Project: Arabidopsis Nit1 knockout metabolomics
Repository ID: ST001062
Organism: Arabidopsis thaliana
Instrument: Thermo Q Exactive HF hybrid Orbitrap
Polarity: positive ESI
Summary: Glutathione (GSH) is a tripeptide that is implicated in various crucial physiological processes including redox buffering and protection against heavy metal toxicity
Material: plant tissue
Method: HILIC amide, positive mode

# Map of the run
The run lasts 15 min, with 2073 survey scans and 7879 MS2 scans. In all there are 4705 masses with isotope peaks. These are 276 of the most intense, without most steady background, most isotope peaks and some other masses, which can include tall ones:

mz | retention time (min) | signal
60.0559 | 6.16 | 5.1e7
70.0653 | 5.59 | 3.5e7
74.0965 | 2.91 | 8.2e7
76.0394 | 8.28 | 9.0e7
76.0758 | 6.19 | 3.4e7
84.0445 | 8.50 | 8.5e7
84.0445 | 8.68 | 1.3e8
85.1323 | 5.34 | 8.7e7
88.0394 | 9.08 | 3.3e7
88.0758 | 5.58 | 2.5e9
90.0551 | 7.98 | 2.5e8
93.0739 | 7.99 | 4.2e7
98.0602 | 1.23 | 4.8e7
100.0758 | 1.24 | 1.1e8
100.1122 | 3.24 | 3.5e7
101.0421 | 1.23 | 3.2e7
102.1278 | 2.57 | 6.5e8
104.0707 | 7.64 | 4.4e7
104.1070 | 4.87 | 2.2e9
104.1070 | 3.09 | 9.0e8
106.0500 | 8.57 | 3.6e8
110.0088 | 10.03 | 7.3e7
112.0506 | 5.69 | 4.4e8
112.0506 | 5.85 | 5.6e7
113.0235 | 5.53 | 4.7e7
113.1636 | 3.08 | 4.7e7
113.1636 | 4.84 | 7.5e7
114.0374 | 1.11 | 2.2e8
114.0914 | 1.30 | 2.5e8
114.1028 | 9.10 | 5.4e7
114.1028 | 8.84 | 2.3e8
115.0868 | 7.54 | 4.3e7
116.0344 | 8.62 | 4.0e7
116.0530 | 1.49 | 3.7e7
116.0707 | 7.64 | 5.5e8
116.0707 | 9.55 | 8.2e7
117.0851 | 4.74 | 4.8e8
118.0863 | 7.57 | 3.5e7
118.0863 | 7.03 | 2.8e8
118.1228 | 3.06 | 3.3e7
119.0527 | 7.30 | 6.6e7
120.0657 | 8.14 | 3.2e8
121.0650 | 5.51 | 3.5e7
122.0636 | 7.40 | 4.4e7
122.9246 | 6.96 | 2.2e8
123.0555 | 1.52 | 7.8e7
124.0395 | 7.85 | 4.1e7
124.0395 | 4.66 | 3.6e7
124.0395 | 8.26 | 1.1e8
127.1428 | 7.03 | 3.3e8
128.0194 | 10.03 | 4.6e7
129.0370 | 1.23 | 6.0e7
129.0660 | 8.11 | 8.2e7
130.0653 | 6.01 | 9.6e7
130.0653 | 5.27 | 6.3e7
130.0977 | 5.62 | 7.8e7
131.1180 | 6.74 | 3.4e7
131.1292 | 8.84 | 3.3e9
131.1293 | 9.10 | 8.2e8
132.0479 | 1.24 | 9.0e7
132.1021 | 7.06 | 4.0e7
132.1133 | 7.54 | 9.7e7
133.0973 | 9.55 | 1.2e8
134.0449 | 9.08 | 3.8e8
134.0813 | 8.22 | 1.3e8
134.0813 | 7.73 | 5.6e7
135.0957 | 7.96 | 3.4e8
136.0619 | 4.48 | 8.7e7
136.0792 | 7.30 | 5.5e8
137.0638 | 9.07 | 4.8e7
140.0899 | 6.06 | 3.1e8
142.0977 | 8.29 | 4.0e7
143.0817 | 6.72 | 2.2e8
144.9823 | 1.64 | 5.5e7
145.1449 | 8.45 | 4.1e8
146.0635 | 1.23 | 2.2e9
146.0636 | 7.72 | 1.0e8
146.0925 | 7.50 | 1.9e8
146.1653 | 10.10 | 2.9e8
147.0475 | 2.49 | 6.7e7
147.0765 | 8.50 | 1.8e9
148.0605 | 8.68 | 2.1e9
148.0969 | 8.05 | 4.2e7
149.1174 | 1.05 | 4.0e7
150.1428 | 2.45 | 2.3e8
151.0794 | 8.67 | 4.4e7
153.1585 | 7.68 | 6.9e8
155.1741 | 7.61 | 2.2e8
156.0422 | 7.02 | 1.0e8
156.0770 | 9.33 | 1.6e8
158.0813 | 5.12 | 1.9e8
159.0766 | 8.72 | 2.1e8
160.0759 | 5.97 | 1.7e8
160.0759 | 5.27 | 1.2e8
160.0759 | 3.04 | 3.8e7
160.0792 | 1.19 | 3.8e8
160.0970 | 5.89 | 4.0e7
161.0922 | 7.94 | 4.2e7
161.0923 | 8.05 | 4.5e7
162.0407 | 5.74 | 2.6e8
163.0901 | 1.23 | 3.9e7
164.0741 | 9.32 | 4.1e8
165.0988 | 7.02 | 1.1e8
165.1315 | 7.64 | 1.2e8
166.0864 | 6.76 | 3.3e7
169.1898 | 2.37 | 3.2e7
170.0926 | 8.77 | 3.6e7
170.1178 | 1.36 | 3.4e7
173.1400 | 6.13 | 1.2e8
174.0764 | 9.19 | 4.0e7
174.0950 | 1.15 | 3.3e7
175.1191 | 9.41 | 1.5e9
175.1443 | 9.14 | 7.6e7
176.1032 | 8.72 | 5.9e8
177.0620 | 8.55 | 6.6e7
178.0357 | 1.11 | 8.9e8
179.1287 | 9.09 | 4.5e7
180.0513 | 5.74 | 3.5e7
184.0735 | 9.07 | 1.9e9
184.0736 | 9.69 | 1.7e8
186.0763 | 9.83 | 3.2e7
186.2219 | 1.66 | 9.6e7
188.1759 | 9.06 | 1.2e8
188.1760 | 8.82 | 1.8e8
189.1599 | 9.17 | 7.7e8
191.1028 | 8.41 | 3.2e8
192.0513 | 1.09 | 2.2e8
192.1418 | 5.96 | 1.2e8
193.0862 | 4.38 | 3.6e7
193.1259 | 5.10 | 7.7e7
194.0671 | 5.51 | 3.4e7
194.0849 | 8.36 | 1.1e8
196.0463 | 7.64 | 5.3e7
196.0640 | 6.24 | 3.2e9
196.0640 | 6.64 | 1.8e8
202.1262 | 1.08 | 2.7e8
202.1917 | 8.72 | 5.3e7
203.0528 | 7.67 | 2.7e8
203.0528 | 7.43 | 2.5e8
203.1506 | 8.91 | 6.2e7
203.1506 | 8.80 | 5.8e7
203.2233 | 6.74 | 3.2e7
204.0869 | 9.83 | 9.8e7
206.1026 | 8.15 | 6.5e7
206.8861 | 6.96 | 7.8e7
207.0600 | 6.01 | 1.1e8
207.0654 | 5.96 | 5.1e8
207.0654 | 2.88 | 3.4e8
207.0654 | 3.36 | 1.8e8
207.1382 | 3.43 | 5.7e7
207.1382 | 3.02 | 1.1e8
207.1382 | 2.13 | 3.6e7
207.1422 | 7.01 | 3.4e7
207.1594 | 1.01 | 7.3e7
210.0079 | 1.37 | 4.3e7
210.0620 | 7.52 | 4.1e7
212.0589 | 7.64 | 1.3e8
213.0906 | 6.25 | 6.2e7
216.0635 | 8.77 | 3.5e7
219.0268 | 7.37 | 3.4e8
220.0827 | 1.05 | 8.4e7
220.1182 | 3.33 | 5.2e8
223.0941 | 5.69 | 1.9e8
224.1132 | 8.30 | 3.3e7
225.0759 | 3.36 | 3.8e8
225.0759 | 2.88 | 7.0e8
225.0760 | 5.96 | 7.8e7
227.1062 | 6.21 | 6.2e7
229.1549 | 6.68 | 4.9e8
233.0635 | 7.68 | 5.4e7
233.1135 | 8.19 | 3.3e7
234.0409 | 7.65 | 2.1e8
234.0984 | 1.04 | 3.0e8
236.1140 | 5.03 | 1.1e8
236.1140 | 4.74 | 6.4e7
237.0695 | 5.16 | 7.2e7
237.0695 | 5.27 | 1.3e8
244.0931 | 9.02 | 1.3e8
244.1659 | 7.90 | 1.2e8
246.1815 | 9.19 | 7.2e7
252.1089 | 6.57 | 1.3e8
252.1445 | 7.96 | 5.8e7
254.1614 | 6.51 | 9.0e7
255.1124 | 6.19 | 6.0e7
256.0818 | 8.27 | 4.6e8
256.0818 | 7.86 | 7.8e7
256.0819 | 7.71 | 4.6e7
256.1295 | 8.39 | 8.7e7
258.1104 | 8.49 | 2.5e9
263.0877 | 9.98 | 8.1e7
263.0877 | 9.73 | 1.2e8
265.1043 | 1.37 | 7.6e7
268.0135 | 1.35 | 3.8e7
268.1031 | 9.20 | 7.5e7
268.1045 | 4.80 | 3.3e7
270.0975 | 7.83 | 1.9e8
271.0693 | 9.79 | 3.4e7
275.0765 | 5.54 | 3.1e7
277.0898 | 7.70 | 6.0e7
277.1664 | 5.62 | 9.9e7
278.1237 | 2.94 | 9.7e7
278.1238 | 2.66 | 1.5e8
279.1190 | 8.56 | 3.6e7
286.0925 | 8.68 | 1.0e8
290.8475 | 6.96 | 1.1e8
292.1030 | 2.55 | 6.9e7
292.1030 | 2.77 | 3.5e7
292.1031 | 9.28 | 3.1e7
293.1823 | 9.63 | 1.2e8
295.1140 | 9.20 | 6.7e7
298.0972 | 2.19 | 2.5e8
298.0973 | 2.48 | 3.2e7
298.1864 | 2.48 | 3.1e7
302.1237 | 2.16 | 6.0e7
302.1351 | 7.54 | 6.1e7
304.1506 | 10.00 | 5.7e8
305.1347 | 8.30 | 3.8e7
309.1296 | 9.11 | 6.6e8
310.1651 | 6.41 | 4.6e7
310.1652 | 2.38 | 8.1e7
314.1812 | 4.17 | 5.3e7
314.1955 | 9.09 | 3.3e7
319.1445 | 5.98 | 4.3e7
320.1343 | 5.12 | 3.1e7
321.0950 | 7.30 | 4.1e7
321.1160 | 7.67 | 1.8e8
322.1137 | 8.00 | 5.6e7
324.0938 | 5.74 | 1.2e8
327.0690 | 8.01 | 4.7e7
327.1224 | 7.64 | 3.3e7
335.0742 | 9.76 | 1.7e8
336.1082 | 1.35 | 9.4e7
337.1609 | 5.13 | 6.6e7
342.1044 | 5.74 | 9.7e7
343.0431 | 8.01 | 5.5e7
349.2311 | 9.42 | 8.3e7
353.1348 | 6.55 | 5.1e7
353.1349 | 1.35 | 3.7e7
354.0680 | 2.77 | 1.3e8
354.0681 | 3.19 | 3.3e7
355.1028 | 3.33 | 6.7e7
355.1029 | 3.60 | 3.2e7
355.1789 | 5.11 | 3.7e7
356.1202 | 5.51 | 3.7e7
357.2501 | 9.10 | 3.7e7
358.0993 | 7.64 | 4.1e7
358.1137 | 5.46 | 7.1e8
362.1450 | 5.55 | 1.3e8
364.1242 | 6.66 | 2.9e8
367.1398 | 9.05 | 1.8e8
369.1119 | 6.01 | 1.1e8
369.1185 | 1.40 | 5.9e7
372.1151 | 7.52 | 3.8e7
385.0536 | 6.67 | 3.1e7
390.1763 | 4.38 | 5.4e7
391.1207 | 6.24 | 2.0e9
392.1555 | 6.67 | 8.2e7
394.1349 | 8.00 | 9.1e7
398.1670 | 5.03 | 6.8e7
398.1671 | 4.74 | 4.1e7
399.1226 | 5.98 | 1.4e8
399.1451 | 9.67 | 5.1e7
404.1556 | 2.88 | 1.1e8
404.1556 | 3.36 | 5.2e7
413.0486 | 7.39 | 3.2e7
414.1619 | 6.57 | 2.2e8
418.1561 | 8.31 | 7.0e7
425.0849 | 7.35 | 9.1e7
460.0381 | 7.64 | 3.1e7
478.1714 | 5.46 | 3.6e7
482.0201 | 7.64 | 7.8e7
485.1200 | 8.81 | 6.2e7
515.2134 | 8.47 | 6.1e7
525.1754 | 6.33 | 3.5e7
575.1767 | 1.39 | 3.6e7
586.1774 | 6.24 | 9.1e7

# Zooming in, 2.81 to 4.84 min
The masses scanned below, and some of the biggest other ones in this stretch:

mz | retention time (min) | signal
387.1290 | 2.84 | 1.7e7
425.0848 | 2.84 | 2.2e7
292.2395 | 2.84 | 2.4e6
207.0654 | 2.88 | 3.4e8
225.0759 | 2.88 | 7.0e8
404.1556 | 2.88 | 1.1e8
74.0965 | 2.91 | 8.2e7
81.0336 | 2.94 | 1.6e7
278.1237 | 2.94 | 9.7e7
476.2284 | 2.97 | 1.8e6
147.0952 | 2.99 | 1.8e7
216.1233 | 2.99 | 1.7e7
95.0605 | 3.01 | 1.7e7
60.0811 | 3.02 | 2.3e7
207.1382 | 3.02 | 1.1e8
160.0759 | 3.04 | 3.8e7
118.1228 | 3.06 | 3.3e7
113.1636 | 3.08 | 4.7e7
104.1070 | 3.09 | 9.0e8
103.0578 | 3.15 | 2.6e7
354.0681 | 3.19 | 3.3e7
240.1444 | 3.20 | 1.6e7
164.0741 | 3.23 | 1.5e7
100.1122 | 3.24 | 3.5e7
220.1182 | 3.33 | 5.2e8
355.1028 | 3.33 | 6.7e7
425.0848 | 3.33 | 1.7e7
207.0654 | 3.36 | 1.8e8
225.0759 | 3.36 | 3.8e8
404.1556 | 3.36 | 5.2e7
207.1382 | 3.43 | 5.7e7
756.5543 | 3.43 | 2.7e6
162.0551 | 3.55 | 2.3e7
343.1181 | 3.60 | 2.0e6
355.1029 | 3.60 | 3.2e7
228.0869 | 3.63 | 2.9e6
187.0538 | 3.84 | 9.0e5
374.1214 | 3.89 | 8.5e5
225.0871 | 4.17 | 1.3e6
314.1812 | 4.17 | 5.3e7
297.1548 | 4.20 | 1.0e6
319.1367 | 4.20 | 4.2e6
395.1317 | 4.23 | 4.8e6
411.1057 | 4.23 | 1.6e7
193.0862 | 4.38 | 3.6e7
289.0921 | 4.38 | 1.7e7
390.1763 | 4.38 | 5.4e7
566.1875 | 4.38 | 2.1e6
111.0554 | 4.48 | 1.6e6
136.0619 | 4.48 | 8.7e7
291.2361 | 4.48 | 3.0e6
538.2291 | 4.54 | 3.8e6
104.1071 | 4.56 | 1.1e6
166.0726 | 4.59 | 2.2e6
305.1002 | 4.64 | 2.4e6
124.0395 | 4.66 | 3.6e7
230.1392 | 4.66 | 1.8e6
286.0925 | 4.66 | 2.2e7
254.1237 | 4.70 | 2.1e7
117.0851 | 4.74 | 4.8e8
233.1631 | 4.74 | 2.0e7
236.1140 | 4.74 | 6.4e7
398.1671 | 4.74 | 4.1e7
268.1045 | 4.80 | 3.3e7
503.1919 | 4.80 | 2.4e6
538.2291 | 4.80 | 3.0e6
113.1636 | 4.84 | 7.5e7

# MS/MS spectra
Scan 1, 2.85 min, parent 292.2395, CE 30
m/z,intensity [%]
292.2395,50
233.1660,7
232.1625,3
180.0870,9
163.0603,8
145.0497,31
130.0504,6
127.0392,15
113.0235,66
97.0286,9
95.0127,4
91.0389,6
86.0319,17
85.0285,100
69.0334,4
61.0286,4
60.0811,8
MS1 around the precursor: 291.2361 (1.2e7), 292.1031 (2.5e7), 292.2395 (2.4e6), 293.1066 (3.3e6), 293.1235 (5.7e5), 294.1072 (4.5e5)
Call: Low-mass fragments fit 91.0389 C3H7O3+, 85.0285 C4H5O2+, 60.0811 C3H10N+. Possible markers: 85.0285 (the acylcarnitine marker). Formula: undetermined. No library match. The spectrum may be mixed.

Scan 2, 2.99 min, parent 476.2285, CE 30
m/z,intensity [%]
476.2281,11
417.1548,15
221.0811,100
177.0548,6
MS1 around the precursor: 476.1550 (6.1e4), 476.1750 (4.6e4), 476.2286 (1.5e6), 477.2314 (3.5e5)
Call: Best ion formula, uncertain: C25H34NO8+.
Peak formulas, by exact mass: 177.0548 = C10H9O3+ | 221.0811 = C12H13O4+ | 417.1548 = C22H25O8+ (loss of C3H9N) | 476.2281 = C25H34NO8+ (precursor)

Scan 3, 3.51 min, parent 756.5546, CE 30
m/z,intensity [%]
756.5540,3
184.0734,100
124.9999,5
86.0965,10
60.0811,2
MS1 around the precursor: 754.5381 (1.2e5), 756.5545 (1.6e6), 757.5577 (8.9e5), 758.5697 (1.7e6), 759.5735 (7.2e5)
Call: [M+H]+ of PC 34:3, C42H78NO8P (rule-based lipid annotation). Only the total of carbons and double bonds is known.
Peak formulas, by exact mass: 86.0965 = C5H12N+ | 124.9999 = C2H6O4P+ | 184.0734 = C5H15NO4P+ | 756.5540 = C42H79NO8P+ (precursor)

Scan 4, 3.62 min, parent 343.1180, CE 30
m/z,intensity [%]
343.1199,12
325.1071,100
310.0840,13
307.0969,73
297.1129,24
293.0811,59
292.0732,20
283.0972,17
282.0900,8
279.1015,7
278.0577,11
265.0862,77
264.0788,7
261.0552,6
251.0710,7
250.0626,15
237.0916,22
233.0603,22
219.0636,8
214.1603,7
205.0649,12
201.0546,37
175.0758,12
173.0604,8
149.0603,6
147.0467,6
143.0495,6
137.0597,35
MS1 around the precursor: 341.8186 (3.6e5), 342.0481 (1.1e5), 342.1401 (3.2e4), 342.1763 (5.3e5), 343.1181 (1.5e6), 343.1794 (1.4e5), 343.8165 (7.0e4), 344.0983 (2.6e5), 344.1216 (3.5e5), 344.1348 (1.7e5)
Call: Composition C19H19O6+; not identified further.
Peak formulas, by exact mass: 137.0597 = C8H9O2+ | 143.0495 = C10H7O+ | 149.0603 = C9H9O2+ | 173.0604 = C11H9O2+ | 175.0758 = C11H11O2+ | 201.0546 = C12H9O3+ | 205.0649 = C15H9O+ | 233.0603 = C16H9O2+ | 237.0916 = C16H13O2+ | 250.0626 = C16H10O3+• | 251.0710 = C16H11O3+ (loss of C3H8O3) | 261.0552 = C17H9O3+ | 265.0862 = C17H13O3+ (loss of C2H6O3) | 278.0577 = C17H10O4+• | 279.1015 = C18H15O3+ (loss of CH2O2 + H2O) | 283.0972 = C17H15O4+ (loss of C2H4O2) | 292.0732 = C18H12O4+• | 293.0811 = C18H13O4+ | 297.1129 = C18H17O4+ (loss of CH2O2) | 307.0969 = C19H15O4+ (loss of 2 H2O) | 310.0840 = C18H14O5+• | 325.1071 = C19H17O5+ (loss of H2O) | 343.1199 = C19H19O6+ (precursor)

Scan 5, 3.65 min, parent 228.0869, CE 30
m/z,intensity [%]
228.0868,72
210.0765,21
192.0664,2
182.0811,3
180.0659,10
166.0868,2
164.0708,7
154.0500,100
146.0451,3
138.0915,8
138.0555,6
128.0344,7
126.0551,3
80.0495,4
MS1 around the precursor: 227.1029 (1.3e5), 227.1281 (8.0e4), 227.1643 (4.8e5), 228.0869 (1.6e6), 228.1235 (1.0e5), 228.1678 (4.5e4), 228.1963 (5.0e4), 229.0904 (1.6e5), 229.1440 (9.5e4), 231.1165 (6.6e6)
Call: Composition C10H14NO5+; not identified further.
Peak formulas, by exact mass: 80.0495 = C5H6N+ | 128.0344 = C5H6NO3+ | 138.0555 = C7H8NO2+ (loss of C3H6O3) | 138.0915 = C8H12NO+ (loss of C2H2O4) | 154.0500 = C7H8NO3+ (loss of C3H6O2) | 164.0708 = C9H10NO2+ (loss of CH2O2 + H2O) | 180.0659 = C9H10NO3+ (loss of CH4O2) | 210.0765 = C10H12NO4+ (loss of H2O) | 228.0868 = C10H14NO5+ (precursor)

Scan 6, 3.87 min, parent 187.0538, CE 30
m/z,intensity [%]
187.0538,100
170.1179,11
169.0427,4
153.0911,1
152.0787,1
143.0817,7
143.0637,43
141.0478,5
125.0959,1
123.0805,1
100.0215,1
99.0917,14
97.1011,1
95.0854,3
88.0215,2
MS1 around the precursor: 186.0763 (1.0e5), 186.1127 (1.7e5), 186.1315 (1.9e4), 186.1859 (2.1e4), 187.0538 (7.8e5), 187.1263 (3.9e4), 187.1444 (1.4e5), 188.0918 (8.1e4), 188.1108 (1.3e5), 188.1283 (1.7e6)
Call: Ion C7H11N2O2S+, likely [M+H]+ of C7H10N2O2S; structure open.
Peak formulas, by exact mass: 88.0215 = C3H6NS+ (loss of C4H5NO2) | 95.0854 = C7H11+ (loss of N2O2S) | 99.0917 = C5H11N2+ (loss of C2O2S) | 141.0478 = C6H9N2S+ (loss of CH2O2) | 143.0637 = C6H11N2S+ (loss of CO2) | 143.0817 = C6H11N2O2+ (loss of CS) | 169.0427 = C7H9N2OS+ (loss of H2O) | 187.0538 = C7H11N2O2S+ (precursor)

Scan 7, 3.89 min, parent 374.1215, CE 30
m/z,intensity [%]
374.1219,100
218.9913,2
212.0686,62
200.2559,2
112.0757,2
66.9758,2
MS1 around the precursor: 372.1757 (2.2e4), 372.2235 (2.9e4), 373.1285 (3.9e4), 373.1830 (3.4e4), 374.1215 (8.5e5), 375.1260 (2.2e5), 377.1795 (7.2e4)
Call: Ion C14H25KNO8+, likely [M+K]+ of C14H25NO8; structure open. Class: Carboxylic acids and derivatives. This ion alone may not settle the call.
Peak formulas, by exact mass: 212.0686 = C8H15KNO3+ | 374.1219 = C14H25KNO8+ (precursor)

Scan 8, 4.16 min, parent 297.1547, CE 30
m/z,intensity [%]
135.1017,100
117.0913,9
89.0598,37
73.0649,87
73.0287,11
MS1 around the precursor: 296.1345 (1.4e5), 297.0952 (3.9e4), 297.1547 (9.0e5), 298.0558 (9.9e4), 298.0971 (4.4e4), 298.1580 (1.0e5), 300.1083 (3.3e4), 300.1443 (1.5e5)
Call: Ion C12H25O8+, likely [M+H]+ of C12H24O8; structure open.
Structure candidates for C12H24O8 [M+H]+, most likely first: CCOCCOCCOC1OC(CO)C(O)C(O)C1O (in silico), p=0.15 | none of these, p=0.85
Peak formulas, by exact mass: 73.0287 = C3H5O2+ | 73.0649 = C4H9O+ | 89.0598 = C4H9O2+ | 117.0913 = C6H13O2+ | 135.1017 = C6H15O3+

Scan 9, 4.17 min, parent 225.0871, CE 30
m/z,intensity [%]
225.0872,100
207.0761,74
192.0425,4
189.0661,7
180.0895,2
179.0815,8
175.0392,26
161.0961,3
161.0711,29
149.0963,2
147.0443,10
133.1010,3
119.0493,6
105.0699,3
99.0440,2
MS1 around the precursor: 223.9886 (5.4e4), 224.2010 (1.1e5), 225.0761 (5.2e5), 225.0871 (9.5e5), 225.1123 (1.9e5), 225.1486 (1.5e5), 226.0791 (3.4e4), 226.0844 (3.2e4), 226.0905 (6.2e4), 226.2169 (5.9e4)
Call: Ion C10H13N2O4+, likely [M+H]+ of C10H12N2O4; structure open.
Structure candidates for C10H12N2O4 [M+H]+, most likely first: 3-[5-(2-carboxyethyl)pyrazin-2-yl]propanoic acid, O=C(O)CCc1cnc(CCC(=O)O)cn1, p=0.35 | none of these, p=0.65
Peak formulas, by exact mass: 119.0493 = C8H7O+ | 147.0443 = C9H7O2+ (loss of CH6N2O2) | 161.0711 = C9H9N2O+ (loss of CH2O2 + H2O) | 179.0815 = C9H11N2O2+ (loss of CH2O2) | 189.0661 = C10H9N2O2+ (loss of 2 H2O) | 207.0761 = C10H11N2O3+ (loss of H2O) | 225.0872 = C10H13N2O4+ (precursor)

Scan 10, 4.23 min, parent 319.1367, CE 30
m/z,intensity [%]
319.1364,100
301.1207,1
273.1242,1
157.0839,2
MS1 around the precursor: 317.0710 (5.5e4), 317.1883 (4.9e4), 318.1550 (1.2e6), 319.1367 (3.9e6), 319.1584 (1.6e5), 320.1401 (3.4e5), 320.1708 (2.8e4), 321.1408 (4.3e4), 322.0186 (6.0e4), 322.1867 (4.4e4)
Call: Appears at about the same time as scan 8, and the two masses fit one molecule, C12H24O8, as [M+H]+ there and [M+Na]+ here. That would make the ion C12H24NaO8+.
Peak formulas, by exact mass: 157.0839 = C6H14NaO3+ | 319.1364 = C12H24NaO8+ (precursor)

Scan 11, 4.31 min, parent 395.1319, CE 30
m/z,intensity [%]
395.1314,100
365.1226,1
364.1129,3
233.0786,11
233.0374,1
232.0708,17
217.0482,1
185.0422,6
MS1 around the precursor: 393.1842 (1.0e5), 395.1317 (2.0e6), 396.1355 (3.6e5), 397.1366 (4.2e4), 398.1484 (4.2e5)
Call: Neutral formula C17H24O9 ([M+Na]+); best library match Syringin, SMILES COc1cc(C=CCO)cc(OC)c1OC1OC(CO)C(O)C(O)C1O. A positional isomer or stereoisomer could give the same spectrum.
Peak formulas, by exact mass: 185.0422 = C6H10NaO5+ | 217.0482 = C10H10NaO4+ | 232.0708 = C11H13NaO4+• | 233.0786 = C11H14NaO4+ | 364.1129 = C16H21NaO8+• | 395.1314 = C17H24NaO9+ (precursor)

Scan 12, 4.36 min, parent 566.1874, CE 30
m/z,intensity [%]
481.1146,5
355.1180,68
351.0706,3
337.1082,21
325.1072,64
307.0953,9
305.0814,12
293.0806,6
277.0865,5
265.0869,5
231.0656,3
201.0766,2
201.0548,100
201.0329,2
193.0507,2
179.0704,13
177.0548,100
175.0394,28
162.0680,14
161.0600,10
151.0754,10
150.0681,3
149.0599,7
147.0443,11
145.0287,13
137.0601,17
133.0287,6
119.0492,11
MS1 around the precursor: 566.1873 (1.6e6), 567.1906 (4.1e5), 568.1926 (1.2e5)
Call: Ion C26H32NO13+, likely [M+NH4]+ of C26H28O13; structure open.
Peak formulas, by exact mass: 119.0492 = C8H7O+ | 133.0287 = C8H5O2+ | 137.0601 = C8H9O2+ | 145.0287 = C9H5O2+ | 147.0443 = C9H7O2+ | 149.0599 = C9H9O2+ | 151.0754 = C9H11O2+ | 161.0600 = C10H9O2+ | 162.0680 = C10H10O2+• | 175.0394 = C10H7O3+ | 177.0548 = C10H9O3+ | 179.0704 = C10H11O3+ | 201.0548 = C12H9O3+ | 265.0869 = C17H13O3+ | 277.0865 = C18H13O3+ | 293.0806 = C18H13O4+ | 305.0814 = C19H13O4+ | 325.1072 = C19H17O5+ | 337.1082 = C20H17O5+ | 355.1180 = C20H19O6+ | 481.1146 = C25H21O10+

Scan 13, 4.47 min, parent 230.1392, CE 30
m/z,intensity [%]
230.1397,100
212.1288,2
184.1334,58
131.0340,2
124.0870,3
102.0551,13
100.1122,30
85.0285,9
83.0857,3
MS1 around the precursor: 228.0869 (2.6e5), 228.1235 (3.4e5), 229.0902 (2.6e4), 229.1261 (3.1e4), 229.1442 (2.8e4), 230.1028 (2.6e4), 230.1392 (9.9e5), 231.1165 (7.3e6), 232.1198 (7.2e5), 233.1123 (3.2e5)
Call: Tentatively 2-(cyclohexylamino)pentanedioic acid, O=C(O)CCC(NC1CCCCC1)C(=O)O (C11H19NO4, [M+H]+).
Structure candidates for C11H19NO4 [M+H]+, most likely first: 2-(cyclohexylamino)pentanedioic acid, O=C(O)CCC(NC1CCCCC1)C(=O)O, p=0.61 | none of these, p=0.39
Peak formulas, by exact mass: 83.0857 = C6H11+ | 85.0285 = C4H5O2+ | 100.1122 = C6H14N+ | 102.0551 = C4H8NO2+ | 184.1334 = C10H18NO2+ (loss of CH2O2) | 230.1397 = C11H20NO4+ (precursor)

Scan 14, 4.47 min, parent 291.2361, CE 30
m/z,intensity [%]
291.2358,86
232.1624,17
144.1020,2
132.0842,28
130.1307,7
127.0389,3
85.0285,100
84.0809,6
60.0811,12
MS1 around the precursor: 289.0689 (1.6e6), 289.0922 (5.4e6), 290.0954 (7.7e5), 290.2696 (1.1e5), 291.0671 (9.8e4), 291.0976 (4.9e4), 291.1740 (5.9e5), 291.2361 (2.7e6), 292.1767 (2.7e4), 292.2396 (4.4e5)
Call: Neutral losses: C3H9N to 232.1624. Low-mass fragments fit 85.0285 C4H5O2+, 84.0809 C5H10N+, 60.0811 C3H10N+. Possible markers: 85.0285 (the acylcarnitine marker). Formula: undetermined. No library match.

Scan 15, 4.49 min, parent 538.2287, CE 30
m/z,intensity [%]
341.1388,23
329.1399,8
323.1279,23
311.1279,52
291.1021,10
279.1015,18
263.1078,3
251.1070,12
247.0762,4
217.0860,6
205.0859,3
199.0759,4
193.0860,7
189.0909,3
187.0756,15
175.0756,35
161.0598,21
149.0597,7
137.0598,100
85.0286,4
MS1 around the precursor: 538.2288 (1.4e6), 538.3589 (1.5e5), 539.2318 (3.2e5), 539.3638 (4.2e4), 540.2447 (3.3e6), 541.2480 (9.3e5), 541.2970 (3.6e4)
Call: Tentatively COc1cc(C2Oc3c(OC)cc(C=CCO)cc3C2COC2OC(CO)C(O)C(O)C2O)ccc1O or a related isomer (C26H32O11, [M+NH4]+). Class: 2-arylbenzofuran flavonoids.
Peak formulas, by exact mass: 137.0598 = C8H9O2+ | 149.0597 = C9H9O2+ | 161.0598 = C10H9O2+ | 175.0756 = C11H11O2+ | 187.0756 = C12H11O2+ | 193.0860 = C11H13O3+ | 217.0860 = C13H13O3+ | 247.0762 = C17H11O2+ | 251.1070 = C17H15O2+ | 279.1015 = C18H15O3+ | 291.1021 = C19H15O3+ | 311.1279 = C19H19O4+ | 341.1388 = C20H21O5+

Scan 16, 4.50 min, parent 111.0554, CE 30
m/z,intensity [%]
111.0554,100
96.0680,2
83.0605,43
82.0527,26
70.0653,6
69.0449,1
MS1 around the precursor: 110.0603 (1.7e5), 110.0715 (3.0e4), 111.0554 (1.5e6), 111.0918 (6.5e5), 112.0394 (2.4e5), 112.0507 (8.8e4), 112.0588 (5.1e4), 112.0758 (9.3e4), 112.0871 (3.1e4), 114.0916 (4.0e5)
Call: Likely Imidazole-4-acetaldehyde, O=CCc1c[nH]cn1 (C5H6N2O, [M+H]+). Class: Azoles.
Structure candidates for C5H6N2O [M+H]+, most likely first: Imidazole-4-acetaldehyde, O=CCc1c[nH]cn1, p=0.73 | none of these, p=0.27
Peak formulas, by exact mass: 83.0605 = C4H7N2+ (loss of CO) | 111.0554 = C5H7N2O+ (precursor)

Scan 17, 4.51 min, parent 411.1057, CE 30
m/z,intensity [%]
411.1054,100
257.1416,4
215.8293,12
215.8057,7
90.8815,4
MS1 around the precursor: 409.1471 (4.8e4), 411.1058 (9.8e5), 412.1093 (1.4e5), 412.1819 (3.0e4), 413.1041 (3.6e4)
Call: Elutes with scan 11, and together they fit one molecule, C17H24O9, as [M+Na]+ there and [M+K]+ here. Going by this scan only: Best ion formula, uncertain: C20H20NaO8+. This scan alone may not settle the call.

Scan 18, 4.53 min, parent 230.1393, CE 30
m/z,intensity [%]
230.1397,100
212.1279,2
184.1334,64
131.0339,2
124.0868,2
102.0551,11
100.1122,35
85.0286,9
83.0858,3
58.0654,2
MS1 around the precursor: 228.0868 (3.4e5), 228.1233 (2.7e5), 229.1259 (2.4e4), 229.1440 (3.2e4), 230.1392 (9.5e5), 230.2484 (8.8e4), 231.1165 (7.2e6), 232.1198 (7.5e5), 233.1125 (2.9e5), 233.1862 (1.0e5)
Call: Tentatively 2-(cyclohexylamino)pentanedioic acid, O=C(O)CCC(NC1CCCCC1)C(=O)O (C11H19NO4, [M+H]+).
Structure candidates for C11H19NO4 [M+H]+, most likely first: 2-(cyclohexylamino)pentanedioic acid, O=C(O)CCC(NC1CCCCC1)C(=O)O, p=0.61 | none of these, p=0.39
Peak formulas, by exact mass: 83.0858 = C6H11+ | 85.0286 = C4H5O2+ | 100.1122 = C6H14N+ | 102.0551 = C4H8NO2+ | 184.1334 = C10H18NO2+ (loss of CH2O2) | 230.1397 = C11H20NO4+ (precursor)

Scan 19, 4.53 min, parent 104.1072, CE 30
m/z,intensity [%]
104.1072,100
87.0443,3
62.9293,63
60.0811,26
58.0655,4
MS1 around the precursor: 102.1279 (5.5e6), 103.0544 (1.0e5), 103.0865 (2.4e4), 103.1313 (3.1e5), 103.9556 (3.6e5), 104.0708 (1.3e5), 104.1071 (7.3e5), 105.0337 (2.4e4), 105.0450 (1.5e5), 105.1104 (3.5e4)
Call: Likely Choline, C[N+](C)(C)CCO (C5H14NO, [M]+).

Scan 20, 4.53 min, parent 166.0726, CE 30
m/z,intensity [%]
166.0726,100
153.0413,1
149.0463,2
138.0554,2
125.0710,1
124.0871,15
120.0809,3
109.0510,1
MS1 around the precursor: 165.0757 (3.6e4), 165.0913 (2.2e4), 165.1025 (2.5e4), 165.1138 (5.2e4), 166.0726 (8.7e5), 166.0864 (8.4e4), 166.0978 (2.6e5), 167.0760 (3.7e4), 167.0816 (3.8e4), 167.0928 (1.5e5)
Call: Best ion formula, uncertain: C6H8N5O+.

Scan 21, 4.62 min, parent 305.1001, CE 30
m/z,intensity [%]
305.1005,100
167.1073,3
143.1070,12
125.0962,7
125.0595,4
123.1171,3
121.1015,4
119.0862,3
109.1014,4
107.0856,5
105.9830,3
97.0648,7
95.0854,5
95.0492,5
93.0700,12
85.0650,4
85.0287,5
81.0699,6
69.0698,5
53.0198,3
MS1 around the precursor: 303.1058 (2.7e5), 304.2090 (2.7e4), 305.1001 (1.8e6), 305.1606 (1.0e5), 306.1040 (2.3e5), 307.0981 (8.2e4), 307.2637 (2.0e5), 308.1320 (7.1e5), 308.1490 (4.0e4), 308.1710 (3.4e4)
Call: Ion C11H22KO7+, likely [M+K]+ of C11H22O7; structure open. Class: Fatty Acyls. This ion alone may not settle the call.
Peak formulas, by exact mass: 69.0698 = C5H9+ | 81.0699 = C6H9+ | 85.0287 = C4H5O2+ | 85.0650 = C5H9O+ | 93.0700 = C7H9+ | 95.0492 = C6H7O+ | 95.0854 = C7H11+ | 97.0648 = C6H9O+ | 107.0856 = C8H11+ | 109.1014 = C8H13+ | 119.0862 = C9H11+ | 121.1015 = C9H13+ | 123.1171 = C9H15+ | 125.0595 = C7H9O2+ | 125.0962 = C8H13O+ | 143.1070 = C8H15O2+ | 167.1073 = C10H15O2+ | 305.1005 = C11H22KO7+ (precursor)

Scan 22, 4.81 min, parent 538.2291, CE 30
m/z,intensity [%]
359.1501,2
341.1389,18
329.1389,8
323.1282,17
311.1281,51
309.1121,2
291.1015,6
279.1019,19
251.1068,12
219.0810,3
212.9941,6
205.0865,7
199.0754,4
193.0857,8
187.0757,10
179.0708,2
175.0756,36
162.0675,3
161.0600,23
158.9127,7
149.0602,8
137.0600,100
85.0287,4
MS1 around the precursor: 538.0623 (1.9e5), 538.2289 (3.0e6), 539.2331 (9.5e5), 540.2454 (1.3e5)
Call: Putatively Dehydrodiconiferyl alcohol 4-O-beta-D-glucopyranoside (C26H32O11, [M+NH4]+): COc1cc(C2Oc3c(OC)cc(C=CCO)cc3C2CO)ccc1OC1OC(CO)C(O)C(O)C1O Stereochemistry is not determined.
Peak formulas, by exact mass: 85.0287 = C4H5O2+ | 137.0600 = C8H9O2+ | 149.0602 = C9H9O2+ | 161.0600 = C10H9O2+ | 175.0756 = C11H11O2+ | 187.0757 = C12H11O2+ | 193.0857 = C11H13O3+ | 199.0754 = C13H11O2+ | 205.0865 = C12H13O3+ | 219.0810 = C16H11O+ | 251.1068 = C17H15O2+ | 279.1019 = C18H15O3+ | 291.1015 = C19H15O3+ | 311.1281 = C19H19O4+ | 329.1389 = C19H21O5+ | 341.1389 = C20H21O5+ | 359.1501 = C20H23O6+

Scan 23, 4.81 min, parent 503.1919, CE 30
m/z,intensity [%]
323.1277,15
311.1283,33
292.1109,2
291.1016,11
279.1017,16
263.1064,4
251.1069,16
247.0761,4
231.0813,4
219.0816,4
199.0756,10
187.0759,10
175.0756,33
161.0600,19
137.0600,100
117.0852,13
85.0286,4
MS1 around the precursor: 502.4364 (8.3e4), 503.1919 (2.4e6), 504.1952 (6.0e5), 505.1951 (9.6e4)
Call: Appears at about the same time as scan 22, and the two masses fit one molecule, C26H32O11, as [M+NH4]+ there and [M+H-H2O]+ here. The ion is then C26H31O10+.
Peak formulas, by exact mass: 85.0286 = C4H5O2+ | 137.0600 = C8H9O2+ | 161.0600 = C10H9O2+ | 175.0756 = C11H11O2+ | 187.0759 = C12H11O2+ | 199.0756 = C13H11O2+ | 251.1069 = C17H15O2+ | 263.1064 = C18H15O2+ | 279.1017 = C18H15O3+ | 291.1016 = C19H15O3+ | 311.1283 = C19H19O4+ | 323.1277 = C20H19O4+

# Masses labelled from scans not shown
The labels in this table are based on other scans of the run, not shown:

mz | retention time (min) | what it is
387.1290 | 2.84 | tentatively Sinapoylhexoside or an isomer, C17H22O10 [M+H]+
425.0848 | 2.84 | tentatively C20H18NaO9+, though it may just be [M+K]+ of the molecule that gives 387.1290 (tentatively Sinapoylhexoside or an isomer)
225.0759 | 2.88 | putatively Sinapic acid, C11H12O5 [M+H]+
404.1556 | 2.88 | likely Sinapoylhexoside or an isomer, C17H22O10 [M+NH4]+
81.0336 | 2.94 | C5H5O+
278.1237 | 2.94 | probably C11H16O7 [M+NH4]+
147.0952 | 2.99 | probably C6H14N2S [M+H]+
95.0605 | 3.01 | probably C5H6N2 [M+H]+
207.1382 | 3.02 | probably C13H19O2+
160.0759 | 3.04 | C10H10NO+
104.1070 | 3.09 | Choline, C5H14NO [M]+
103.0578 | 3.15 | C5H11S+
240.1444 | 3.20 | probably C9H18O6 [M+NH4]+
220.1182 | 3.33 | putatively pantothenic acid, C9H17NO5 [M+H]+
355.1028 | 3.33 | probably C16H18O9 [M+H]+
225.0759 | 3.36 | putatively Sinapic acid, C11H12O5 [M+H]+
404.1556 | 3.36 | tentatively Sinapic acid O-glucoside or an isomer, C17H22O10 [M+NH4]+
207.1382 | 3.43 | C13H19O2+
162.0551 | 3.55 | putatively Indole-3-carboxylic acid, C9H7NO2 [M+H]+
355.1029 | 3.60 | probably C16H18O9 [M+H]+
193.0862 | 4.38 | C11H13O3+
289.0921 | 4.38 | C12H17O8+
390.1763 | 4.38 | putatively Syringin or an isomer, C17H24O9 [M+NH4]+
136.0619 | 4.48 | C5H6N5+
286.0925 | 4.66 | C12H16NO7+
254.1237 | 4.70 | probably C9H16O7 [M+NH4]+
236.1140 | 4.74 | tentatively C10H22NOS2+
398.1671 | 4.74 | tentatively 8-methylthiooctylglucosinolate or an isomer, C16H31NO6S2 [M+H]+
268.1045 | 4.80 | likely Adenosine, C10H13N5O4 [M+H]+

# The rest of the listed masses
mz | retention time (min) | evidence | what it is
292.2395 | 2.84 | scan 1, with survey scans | probably an isotope peak of 291.2361
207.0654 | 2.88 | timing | probably [M+H-H2O]+ of the molecule that gives 225.0759 (putatively Sinapic acid)
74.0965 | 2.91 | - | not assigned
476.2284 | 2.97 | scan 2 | tentatively C25H34NO8+
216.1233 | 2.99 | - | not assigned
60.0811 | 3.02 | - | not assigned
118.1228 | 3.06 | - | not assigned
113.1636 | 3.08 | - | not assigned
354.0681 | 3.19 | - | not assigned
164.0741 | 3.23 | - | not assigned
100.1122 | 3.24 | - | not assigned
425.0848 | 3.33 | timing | probably [M+K]+ of the molecule that gives 404.1556 (tentatively Sinapic acid O-glucoside or an isomer)
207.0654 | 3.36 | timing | probably [M+H-H2O]+ of the molecule that gives 225.0759 (putatively Sinapic acid)
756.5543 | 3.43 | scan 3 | PC 34:3, C42H78NO8P [M+H]+
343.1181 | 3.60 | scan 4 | C19H19O6+
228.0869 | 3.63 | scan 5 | C10H14NO5+
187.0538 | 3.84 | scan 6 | probably C7H10N2O2S [M+H]+
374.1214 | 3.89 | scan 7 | probably C14H25NO8 [M+K]+
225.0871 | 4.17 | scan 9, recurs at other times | probably C10H12N2O4 [M+H]+ (perhaps background, or a peak's tail)
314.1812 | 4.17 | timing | probably [M+NH4]+ of the molecule that gives 319.1367 (C12H24O8)
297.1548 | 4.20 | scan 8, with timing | probably [M+H]+ of the molecule that gives 319.1367 (C12H24O8)
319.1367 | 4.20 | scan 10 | probably C12H24O8 [M+Na]+
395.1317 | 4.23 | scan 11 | putatively Syringin or an isomer, C17H24O9 [M+Na]+
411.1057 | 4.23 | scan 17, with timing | tentatively C20H20NaO8+, though it may just be [M+K]+ of the molecule that gives 395.1317 (putatively Syringin or an isomer)
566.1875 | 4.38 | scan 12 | probably C26H28O13 [M+NH4]+
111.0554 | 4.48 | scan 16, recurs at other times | likely Imidazole-4-acetaldehyde, C5H6N2O [M+H]+ (perhaps background, or a peak's tail)
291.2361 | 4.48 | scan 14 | not assigned
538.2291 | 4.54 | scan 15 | tentatively COc1cc(C2Oc3c(OC)cc(C=CCO)cc3C2COC2OC(CO)C(O)C(O)C2O)ccc1O or an isomer, C26H32O11 [M+NH4]+
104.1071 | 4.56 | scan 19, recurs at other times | likely Choline, C5H14NO [M]+ (perhaps background, or a peak's tail)
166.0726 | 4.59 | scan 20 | tentatively C6H8N5O+
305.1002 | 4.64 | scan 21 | probably C11H22O7 [M+K]+
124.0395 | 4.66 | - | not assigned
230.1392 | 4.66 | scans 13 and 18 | tentatively 2-(cyclohexylamino)pentanedioic acid, C11H19NO4 [M+H]+
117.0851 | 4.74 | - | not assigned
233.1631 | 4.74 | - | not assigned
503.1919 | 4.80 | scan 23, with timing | probably [M+H-H2O]+ of the molecule that gives 538.2291 (C26H32O11)
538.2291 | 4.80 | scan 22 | putatively Dehydrodiconiferyl alcohol 4-O-beta-D-glucopyranoside or an isomer, C26H32O11 [M+NH4]+
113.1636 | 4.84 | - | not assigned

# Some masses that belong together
- At 2.88 min, 2 masses probably come from one molecule, putatively Sinapic acid (C11H12O5): 225.0759 [M+H]+ and 207.0654 [M+H-H2O]+.
- At 3.36 min, 2 masses probably come from one molecule, putatively Sinapic acid (C11H12O5): 225.0759 [M+H]+ and 207.0654 [M+H-H2O]+.
- At 3.36 min, 2 masses probably come from one molecule, tentatively Sinapic acid O-glucoside or an isomer (C17H22O10): 404.1556 [M+NH4]+ and 425.0848 [M+K]+.
- At 4.20 min, 3 masses probably come from one molecule, C12H24O8: 319.1367 [M+Na]+, 297.1548 [M+H]+ and 314.1812 [M+NH4]+.
- At 4.80 min, 2 masses probably come from one molecule, putatively Dehydrodiconiferyl alcohol 4-O-beta-D-glucopyranoside or an isomer (C26H32O11): 538.2291 [M+NH4]+ and 503.1919 [M+H-H2O]+.